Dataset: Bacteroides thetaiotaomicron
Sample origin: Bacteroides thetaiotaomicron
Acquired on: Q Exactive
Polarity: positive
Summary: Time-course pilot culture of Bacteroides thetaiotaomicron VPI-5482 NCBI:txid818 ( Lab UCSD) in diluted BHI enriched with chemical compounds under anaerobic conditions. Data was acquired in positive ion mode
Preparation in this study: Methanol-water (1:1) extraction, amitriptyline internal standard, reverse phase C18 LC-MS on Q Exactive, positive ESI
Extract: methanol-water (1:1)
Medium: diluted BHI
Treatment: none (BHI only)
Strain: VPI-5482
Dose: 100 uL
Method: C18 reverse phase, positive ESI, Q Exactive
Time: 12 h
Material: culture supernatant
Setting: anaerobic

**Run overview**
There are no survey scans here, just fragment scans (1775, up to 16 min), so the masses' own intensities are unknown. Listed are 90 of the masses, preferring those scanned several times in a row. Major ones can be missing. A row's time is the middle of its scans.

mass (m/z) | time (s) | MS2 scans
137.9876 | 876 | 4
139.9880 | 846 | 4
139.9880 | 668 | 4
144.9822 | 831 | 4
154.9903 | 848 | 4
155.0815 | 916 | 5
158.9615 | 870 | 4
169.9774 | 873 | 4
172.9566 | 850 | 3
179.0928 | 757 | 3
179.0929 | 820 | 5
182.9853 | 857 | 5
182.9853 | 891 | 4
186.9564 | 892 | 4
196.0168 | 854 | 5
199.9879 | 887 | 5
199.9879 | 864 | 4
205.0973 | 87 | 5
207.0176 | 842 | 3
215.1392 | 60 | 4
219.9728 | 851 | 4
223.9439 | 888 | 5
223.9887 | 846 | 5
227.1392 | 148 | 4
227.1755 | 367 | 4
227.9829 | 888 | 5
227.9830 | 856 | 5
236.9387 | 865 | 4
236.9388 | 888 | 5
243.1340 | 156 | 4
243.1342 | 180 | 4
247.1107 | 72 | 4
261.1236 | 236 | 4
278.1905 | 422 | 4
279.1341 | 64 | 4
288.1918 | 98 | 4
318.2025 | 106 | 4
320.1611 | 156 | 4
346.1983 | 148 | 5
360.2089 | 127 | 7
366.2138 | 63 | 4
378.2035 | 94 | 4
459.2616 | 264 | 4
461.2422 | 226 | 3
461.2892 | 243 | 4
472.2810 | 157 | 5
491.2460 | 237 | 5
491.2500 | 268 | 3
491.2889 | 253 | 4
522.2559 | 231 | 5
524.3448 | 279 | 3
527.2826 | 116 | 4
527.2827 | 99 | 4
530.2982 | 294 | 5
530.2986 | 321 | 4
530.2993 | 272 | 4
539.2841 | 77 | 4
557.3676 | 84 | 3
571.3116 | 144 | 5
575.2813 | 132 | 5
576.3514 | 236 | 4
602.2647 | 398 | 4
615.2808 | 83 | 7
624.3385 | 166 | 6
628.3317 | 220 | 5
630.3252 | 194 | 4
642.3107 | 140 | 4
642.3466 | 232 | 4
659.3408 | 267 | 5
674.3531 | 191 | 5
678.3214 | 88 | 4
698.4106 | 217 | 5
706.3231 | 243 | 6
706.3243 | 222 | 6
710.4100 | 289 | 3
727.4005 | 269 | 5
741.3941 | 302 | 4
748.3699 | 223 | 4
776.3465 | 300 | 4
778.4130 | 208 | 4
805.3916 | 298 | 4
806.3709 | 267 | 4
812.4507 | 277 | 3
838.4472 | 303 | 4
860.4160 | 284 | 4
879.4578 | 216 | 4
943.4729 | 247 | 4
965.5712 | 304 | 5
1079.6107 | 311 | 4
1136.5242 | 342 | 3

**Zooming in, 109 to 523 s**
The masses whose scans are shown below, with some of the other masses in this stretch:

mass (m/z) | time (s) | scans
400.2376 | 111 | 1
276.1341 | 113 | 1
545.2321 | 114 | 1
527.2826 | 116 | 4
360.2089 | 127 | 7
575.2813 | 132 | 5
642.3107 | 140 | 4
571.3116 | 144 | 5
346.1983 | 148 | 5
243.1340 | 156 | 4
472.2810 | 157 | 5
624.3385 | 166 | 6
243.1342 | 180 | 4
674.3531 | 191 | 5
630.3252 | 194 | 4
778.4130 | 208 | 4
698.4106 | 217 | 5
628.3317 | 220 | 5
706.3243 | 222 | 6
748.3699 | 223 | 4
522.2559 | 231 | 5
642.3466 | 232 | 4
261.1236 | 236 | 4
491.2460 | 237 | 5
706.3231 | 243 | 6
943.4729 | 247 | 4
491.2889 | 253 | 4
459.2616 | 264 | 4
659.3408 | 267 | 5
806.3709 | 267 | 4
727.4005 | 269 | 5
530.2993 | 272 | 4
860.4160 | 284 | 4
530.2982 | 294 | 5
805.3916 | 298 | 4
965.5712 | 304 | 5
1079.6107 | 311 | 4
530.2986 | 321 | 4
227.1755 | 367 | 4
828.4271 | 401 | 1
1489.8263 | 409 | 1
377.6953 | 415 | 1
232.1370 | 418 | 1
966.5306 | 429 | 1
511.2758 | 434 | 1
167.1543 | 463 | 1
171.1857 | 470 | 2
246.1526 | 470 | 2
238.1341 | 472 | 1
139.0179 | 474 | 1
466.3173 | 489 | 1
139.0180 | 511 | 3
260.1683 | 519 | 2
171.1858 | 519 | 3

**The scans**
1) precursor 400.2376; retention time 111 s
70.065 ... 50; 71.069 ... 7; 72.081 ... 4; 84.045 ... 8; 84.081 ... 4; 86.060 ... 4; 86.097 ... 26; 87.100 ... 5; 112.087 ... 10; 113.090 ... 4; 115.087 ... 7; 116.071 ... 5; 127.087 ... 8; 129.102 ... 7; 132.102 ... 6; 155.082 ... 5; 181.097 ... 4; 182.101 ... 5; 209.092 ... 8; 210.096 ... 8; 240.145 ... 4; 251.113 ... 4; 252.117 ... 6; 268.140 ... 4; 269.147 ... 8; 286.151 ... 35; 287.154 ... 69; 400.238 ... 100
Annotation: Ranked ion formulas (unconfirmed): C18H34N5O3S+ 0.12. Fragments with one fitting formula: 155.082 C7H11N2O2+, 132.102 C6H14NO2+, 129.102 C6H13N2O+, 127.087 C6H11N2O+, 116.071 C5H10NO2+, 115.087 C5H11N2O+, 112.087 C5H10N3+, 86.097 C5H12N+, 86.060 C4H8NO+, 84.081 C5H10N+, 84.045 C4H6NO+, 72.081 C4H10N+, 70.065 C4H8N+.

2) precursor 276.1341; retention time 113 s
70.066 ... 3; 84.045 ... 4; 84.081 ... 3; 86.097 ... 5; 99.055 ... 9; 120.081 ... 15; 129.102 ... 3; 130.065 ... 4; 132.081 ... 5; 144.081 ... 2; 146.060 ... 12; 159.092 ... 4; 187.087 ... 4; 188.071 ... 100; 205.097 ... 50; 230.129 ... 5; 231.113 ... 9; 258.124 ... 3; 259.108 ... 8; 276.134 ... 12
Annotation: [M+H]+ of C14H17N3O3; a weak lead is Alanyl-tryptophan, CC(N)C(=O)NC(Cc1c[nH]c2ccccc12)C(=O)O or something close to it. Estimated probability 0.69.
Peaks:
86.097: C5H12N+
99.055: C4H7N2O+
120.081: C8H10N+
130.065: C9H8N+
132.081: C9H10N+
146.060: C9H8NO+
159.092: C10H11N2+
187.087: C11H11N2O+ loss of C3H7NO2
188.071: C11H10NO2+ loss of C3H8N2O
205.097: C11H13N2O2+ loss of C3H5NO
230.129: C13H16N3O+ loss of CH2O2
231.113: C13H15N2O2+ loss of CH3NO
259.108: C14H15N2O3+ loss of NH3
276.134: C14H18N3O3+ precursor

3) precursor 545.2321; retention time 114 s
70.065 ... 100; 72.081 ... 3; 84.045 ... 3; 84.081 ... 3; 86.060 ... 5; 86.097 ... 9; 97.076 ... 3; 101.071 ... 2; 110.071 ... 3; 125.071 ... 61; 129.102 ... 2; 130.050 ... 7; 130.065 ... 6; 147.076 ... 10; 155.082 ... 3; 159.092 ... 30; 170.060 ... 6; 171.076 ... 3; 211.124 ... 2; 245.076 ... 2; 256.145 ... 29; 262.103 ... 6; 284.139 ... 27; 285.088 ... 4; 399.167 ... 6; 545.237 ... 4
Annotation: Fragments with one fitting formula: 159.092 C10H11N2+, 147.076 C5H11N2O3+, 130.065 C9H8N+, 130.050 C5H8NO3+, 125.071 C6H9N2O+, 86.097 C5H12N+, 70.065 C4H8N+.

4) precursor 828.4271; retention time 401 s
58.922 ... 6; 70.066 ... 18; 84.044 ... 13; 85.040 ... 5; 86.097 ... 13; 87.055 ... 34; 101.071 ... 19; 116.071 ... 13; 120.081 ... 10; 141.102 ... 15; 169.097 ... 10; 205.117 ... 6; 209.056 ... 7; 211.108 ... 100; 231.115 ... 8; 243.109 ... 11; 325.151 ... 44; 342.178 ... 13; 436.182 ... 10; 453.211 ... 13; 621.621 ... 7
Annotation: Fragments with one fitting formula: 141.102 C7H13N2O+, 120.081 C8H10N+, 116.071 C5H10NO2+, 101.071 C4H9N2O+, 87.055 C3H7N2O+, 86.097 C5H12N+, 85.040 C3H5N2O+, 84.044 C4H6NO+, 70.066 C4H8N+.

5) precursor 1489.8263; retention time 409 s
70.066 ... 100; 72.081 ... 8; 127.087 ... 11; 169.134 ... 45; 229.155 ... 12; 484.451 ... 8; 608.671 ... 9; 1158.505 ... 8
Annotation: Fragments with one fitting formula: 169.134 C9H17N2O+, 127.087 C6H11N2O+, 72.081 C4H10N+, 70.066 C4H8N+.

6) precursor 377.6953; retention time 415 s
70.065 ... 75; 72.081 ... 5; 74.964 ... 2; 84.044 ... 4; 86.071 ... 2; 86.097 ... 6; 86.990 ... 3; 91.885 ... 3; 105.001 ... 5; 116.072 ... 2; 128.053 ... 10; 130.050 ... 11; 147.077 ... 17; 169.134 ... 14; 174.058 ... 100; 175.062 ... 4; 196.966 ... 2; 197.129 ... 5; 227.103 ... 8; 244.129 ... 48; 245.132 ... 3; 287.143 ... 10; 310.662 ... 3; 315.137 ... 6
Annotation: Fragments with one fitting formula: 169.134 C9H17N2O+, 147.077 C5H11N2O3+, 130.050 C5H8NO3+, 86.097 C5H12N+, 70.065 C4H8N+.

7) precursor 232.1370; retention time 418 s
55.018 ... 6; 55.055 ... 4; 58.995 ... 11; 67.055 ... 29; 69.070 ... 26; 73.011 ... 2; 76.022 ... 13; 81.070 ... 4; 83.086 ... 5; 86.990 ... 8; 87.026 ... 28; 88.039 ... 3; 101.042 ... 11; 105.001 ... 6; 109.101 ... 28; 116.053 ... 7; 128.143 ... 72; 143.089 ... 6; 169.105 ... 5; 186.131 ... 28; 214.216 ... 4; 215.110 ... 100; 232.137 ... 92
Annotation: [M+H]+ of C11H21NO2S, probably 2-heptyl-1,3-thiazolidine-4-carboxylic acid, CCCCCCCC1NC(C(=O)O)CS1. Estimated probability 0.71.
Chance of each structure for C11H21NO2S [M+H]+:
2-heptyl-1,3-thiazolidine-4-carboxylic acid, CCCCCCCC1NC(C(=O)O)CS1 (0.71)
2-heptan-3-yl-1,3-thiazolidine-4-carboxylic acid, CCCCC(CC)C1NC(C(=O)O)CS1 (0.03)
other (0.26)
Peaks:
55.018: C3H3O+
55.055: C4H7+
58.995: C2H3S+
67.055: C5H7+
69.070: C5H9+
76.022: C2H6NS+
83.086: C6H11+
86.990: C3H3OS+
87.026: C4H7S+
101.042: C5H9S+
105.001: C3H5O2S+
109.101: C8H13+
116.053: C5H10NS+
128.143: C8H18N+
143.089: C8H15S+ loss of C3H7NO2
169.105: C10H17S+ loss of CH5NO2
186.131: C10H20NS+ loss of CH2O2
215.110: C11H19O2S+ loss of NH3
232.137: C11H22NO2S+ precursor

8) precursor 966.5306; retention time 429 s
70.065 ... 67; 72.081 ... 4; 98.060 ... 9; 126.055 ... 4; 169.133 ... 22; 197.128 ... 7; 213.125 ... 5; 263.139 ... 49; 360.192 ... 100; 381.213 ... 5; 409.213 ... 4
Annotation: Best ion formula, uncertain: C48H72N9O12+. Estimated probability 0.75.
Peaks:
70.065: C4H8N+
98.060: C5H8NO+
126.055: C6H8NO2+
169.133: C9H17N2O+
197.128: C10H17N2O2+
263.139: C14H19N2O3+

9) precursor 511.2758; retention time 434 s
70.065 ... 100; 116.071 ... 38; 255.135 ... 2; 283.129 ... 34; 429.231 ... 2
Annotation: Fragments with one fitting formula: 116.071 C5H10NO2+, 70.065 C4H8N+.

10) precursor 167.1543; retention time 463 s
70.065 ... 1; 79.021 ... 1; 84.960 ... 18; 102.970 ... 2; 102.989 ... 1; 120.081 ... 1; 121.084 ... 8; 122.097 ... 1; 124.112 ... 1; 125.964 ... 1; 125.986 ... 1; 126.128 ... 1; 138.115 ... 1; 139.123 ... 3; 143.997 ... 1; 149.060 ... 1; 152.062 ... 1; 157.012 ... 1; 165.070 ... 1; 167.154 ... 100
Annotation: Best ion formula, uncertain: C10H19N2+. The call may need more than this one scan.

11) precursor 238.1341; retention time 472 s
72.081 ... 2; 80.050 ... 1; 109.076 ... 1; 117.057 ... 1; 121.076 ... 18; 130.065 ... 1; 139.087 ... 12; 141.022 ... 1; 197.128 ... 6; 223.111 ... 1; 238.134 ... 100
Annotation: C15H16N3+; most likely C15H15N3 as [M+H]+. No structure assigned.

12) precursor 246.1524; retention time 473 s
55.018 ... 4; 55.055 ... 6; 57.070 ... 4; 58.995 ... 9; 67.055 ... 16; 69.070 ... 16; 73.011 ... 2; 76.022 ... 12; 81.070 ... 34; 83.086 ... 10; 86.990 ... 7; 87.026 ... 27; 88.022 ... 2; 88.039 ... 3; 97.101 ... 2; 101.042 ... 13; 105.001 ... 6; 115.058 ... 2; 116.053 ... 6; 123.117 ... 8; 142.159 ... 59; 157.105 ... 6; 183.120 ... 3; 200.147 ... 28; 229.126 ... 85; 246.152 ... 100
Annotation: [M+H]+ of C12H23NO2S, probably 2-octyl-1,3-thiazolidine-4-carboxylic acid, CCCCCCCCC1NC(C(=O)O)CS1. Estimated probability 0.70.
Chance of each structure for C12H23NO2S [M+H]+:
2-octyl-1,3-thiazolidine-4-carboxylic acid, CCCCCCCCC1NC(C(=O)O)CS1 (0.70)
other (0.30)
Peaks:
55.018: C3H3O+
55.055: C4H7+
57.070: C4H9+ (*CCCC)
58.995: C2H3S+
67.055: C5H7+
69.070: C5H9+
76.022: C2H6NS+
81.070: C6H9+
83.086: C6H11+
86.990: C3H3OS+
87.026: C4H7S+
101.042: C5H9S+
105.001: C3H5O2S+
116.053: C5H10NS+
123.117: C9H15+
142.159: C9H20N+
157.105: C9H17S+ loss of C3H7NO2
183.120: C11H19S+ loss of CH5NO2
200.147: C11H22NS+ loss of CH2O2
229.126: C12H21O2S+ loss of NH3
246.152: C12H24NO2S+ precursor

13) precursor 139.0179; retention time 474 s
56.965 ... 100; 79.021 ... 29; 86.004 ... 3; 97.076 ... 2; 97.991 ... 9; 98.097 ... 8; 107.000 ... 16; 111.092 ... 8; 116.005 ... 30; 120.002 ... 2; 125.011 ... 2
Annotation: Reads as calcium adduct ion (CaC4H7N2O+). Estimated probability 0.92.

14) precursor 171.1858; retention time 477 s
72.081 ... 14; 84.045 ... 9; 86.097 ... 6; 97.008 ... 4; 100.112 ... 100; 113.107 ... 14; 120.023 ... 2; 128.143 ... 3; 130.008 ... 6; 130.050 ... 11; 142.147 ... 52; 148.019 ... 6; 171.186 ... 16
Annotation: C10H23N2+; most likely C10H22N2 as [M+H]+. No structure assigned. Estimated probability 0.86.
Chance of each structure for C10H22N2 [M+H]+:
N,N,N',N'-tetraethylethene-1,2-diamine, CCN(C=CN(CC)CC)CC (0.17)
other (0.83)
Peaks:
72.081: C4H10N+ loss of C6H13N
86.097: C5H12N+ loss of C5H11N
100.112: C6H14N+ loss of C4H9N
113.107: C6H13N2+ loss of C4H10
171.186: C10H23N2+ precursor

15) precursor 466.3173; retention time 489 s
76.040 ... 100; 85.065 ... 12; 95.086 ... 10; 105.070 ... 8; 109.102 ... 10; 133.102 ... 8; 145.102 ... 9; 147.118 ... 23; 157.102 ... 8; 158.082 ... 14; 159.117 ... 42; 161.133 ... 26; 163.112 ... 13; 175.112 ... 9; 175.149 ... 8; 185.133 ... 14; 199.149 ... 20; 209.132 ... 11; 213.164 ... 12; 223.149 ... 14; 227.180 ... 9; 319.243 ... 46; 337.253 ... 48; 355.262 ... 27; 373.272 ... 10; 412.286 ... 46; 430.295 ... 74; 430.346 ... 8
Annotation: Tentatively glycohyocholic acid, CC(CCC(=O)NCC(=O)O)C1CCC2C3C(O)C(O)C4CC(O)CCC4(C)C3CCC12C (C26H43NO6, [M+H]+). Estimated probability 0.68. Likely class: Steroids and steroid derivatives.
Chance of each structure for C26H43NO6 [M+H]+:
glycohyocholic acid, CC(CCC(=O)NCC(=O)O)C1CCC2C3C(O)C(O)C4CC(O)CCC4(C)C3CCC12C (0.68)
other (0.32)
Peaks:
76.040: C2H6NO2+
85.065: C5H9O+
95.086: C7H11+
105.070: C8H9+
109.102: C8H13+
133.102: C10H13+
145.102: C11H13+
147.118: C11H15+
157.102: C12H13+
158.082: C7H12NO3+
159.117: C12H15+
161.133: C12H17+
163.112: C11H15O+
175.112: C12H15O+
175.149: C13H19+
185.133: C14H17+
199.149: C15H19+
209.132: C16H17+
213.164: C16H21+
227.180: C17H23+
319.243: C24H31+
337.253: C24H33O+
355.262: C24H35O2+
412.286: C26H38NO3+ loss of 3 H2O
430.295: C26H40NO4+ loss of 2 H2O

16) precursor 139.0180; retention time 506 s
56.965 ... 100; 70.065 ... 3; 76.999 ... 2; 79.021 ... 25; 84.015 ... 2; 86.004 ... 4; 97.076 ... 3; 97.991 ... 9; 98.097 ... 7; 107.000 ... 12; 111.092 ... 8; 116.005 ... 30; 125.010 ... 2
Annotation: Reads as calcium adduct ion (CaC4H7N2O+). Estimated probability 0.92.

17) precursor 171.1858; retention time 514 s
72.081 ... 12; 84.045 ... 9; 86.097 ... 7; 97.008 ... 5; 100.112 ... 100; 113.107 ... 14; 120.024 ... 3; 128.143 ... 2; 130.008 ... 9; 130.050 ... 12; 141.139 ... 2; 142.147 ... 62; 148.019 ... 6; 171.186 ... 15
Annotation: C10H23N2+; most likely C10H22N2 as [M+H]+. No structure assigned. Estimated probability 0.86.
Chance of each structure for C10H22N2 [M+H]+:
N,N,N',N'-tetraethylethene-1,2-diamine, CCN(C=CN(CC)CC)CC (0.17)
other (0.83)
Peaks:
72.081: C4H10N+ loss of C6H13N
86.097: C5H12N+ loss of C5H11N
100.112: C6H14N+ loss of C4H9N
113.107: C6H13N2+ loss of C4H10
171.186: C10H23N2+ precursor

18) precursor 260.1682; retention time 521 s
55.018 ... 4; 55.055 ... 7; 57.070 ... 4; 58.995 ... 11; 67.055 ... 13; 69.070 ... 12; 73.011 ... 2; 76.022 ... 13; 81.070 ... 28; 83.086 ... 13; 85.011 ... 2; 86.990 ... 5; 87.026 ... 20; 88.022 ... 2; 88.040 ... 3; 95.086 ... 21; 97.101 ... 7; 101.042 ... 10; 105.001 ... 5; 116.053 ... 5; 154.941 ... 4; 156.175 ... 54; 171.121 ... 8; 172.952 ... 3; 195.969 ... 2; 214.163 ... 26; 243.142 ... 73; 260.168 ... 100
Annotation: Tentatively 2-nonyl-1,3-thiazolidine-4-carboxylic acid, CCCCCCCCCC1NC(C(=O)O)CS1 (C13H25NO2S, [M+H]+). Estimated probability 0.58. Likely class: Carboxylic acids and derivatives.
Chance of each structure for C13H25NO2S [M+H]+:
2-nonyl-1,3-thiazolidine-4-carboxylic acid, CCCCCCCCCC1NC(C(=O)O)CS1 (0.58)
other (0.42)
Peaks:
55.018: C3H3O+
55.055: C4H7+
57.070: C4H9+
58.995: C2H3S+
67.055: C5H7+
69.070: C5H9+
76.022: C2H6NS+
81.070: C6H9+
83.086: C6H11+
86.990: C3H3OS+
87.026: C4H7S+
88.040: C3H6NO2+
95.086: C7H11+
97.101: C7H13+
101.042: C5H9S+
105.001: C3H5O2S+
116.053: C5H10NS+
156.175: C10H22N+
171.121: C10H19S+ loss of C3H7NO2
214.163: C12H24NS+ loss of CH2O2
243.142: C13H23O2S+ loss of NH3
260.168: C13H26NO2S+ precursor

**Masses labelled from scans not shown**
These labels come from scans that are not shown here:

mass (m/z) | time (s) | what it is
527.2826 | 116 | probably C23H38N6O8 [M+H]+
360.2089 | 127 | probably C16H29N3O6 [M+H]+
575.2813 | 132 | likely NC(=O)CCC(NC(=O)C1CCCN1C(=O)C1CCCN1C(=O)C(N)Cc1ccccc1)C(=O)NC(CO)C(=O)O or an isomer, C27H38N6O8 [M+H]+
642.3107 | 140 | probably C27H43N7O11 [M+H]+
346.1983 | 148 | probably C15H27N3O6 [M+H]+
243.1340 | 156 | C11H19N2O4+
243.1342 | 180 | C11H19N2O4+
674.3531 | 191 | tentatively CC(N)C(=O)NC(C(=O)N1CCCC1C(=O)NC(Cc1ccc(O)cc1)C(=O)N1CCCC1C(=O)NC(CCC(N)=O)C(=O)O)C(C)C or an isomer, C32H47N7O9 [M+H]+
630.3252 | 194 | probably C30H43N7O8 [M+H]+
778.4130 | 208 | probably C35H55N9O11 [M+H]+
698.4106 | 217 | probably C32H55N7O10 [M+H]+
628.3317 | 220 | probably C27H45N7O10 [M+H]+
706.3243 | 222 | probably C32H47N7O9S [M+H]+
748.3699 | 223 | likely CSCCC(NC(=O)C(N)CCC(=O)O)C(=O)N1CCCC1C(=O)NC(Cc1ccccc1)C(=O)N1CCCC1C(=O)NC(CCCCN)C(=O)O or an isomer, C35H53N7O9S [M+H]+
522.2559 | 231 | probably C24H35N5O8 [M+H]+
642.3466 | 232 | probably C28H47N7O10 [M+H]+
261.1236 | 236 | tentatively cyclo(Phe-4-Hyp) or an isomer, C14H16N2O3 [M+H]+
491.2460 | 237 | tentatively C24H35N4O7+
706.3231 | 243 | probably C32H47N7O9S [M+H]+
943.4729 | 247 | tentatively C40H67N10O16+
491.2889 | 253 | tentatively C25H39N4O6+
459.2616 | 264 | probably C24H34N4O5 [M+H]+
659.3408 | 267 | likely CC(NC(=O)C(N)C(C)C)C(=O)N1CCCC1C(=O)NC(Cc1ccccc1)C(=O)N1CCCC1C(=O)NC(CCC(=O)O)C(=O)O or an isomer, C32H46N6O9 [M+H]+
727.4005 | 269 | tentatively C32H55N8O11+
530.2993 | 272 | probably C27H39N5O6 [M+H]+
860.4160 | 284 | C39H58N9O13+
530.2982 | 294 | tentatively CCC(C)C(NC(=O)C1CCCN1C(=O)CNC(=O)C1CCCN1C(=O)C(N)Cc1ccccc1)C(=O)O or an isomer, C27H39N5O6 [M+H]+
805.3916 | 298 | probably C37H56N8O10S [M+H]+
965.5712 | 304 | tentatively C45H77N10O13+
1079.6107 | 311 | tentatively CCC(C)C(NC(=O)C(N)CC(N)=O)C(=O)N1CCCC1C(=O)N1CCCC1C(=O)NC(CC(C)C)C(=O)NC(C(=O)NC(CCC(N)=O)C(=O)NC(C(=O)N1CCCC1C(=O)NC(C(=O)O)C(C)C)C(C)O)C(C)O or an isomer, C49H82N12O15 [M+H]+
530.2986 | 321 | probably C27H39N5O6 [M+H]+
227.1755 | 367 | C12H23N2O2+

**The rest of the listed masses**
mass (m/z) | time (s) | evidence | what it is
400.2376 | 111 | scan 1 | no label
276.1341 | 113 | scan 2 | tentatively Alanyl-tryptophan or an isomer, C14H17N3O3 [M+H]+
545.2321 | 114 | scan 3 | no label
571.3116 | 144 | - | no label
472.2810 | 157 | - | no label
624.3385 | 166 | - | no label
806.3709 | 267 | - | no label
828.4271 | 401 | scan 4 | no label
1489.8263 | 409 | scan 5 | no label
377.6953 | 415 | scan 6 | no label
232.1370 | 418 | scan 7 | likely 2-heptyl-1,3-thiazolidine-4-carboxylic acid, C11H21NO2S [M+H]+
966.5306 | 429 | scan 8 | tentatively C48H72N9O12+
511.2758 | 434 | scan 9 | no label
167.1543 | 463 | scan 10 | tentatively C10H19N2+
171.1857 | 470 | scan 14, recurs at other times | probably C10H22N2 [M+H]+ (perhaps background, or a peak's tail)
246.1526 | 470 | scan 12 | likely 2-octyl-1,3-thiazolidine-4-carboxylic acid, C12H23NO2S [M+H]+
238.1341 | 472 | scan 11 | probably C15H15N3 [M+H]+
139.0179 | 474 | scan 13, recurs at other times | probably a calcium adduct ion (perhaps background, or a peak's tail)
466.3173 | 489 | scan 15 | tentatively glycohyocholic acid, C26H43NO6 [M+H]+
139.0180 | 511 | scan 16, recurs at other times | probably a calcium adduct ion (perhaps background, or a peak's tail)
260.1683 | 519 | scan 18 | tentatively 2-nonyl-1,3-thiazolidine-4-carboxylic acid, C13H25NO2S [M+H]+
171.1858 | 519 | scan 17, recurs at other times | probably C10H22N2 [M+H]+ (perhaps background, or a peak's tail)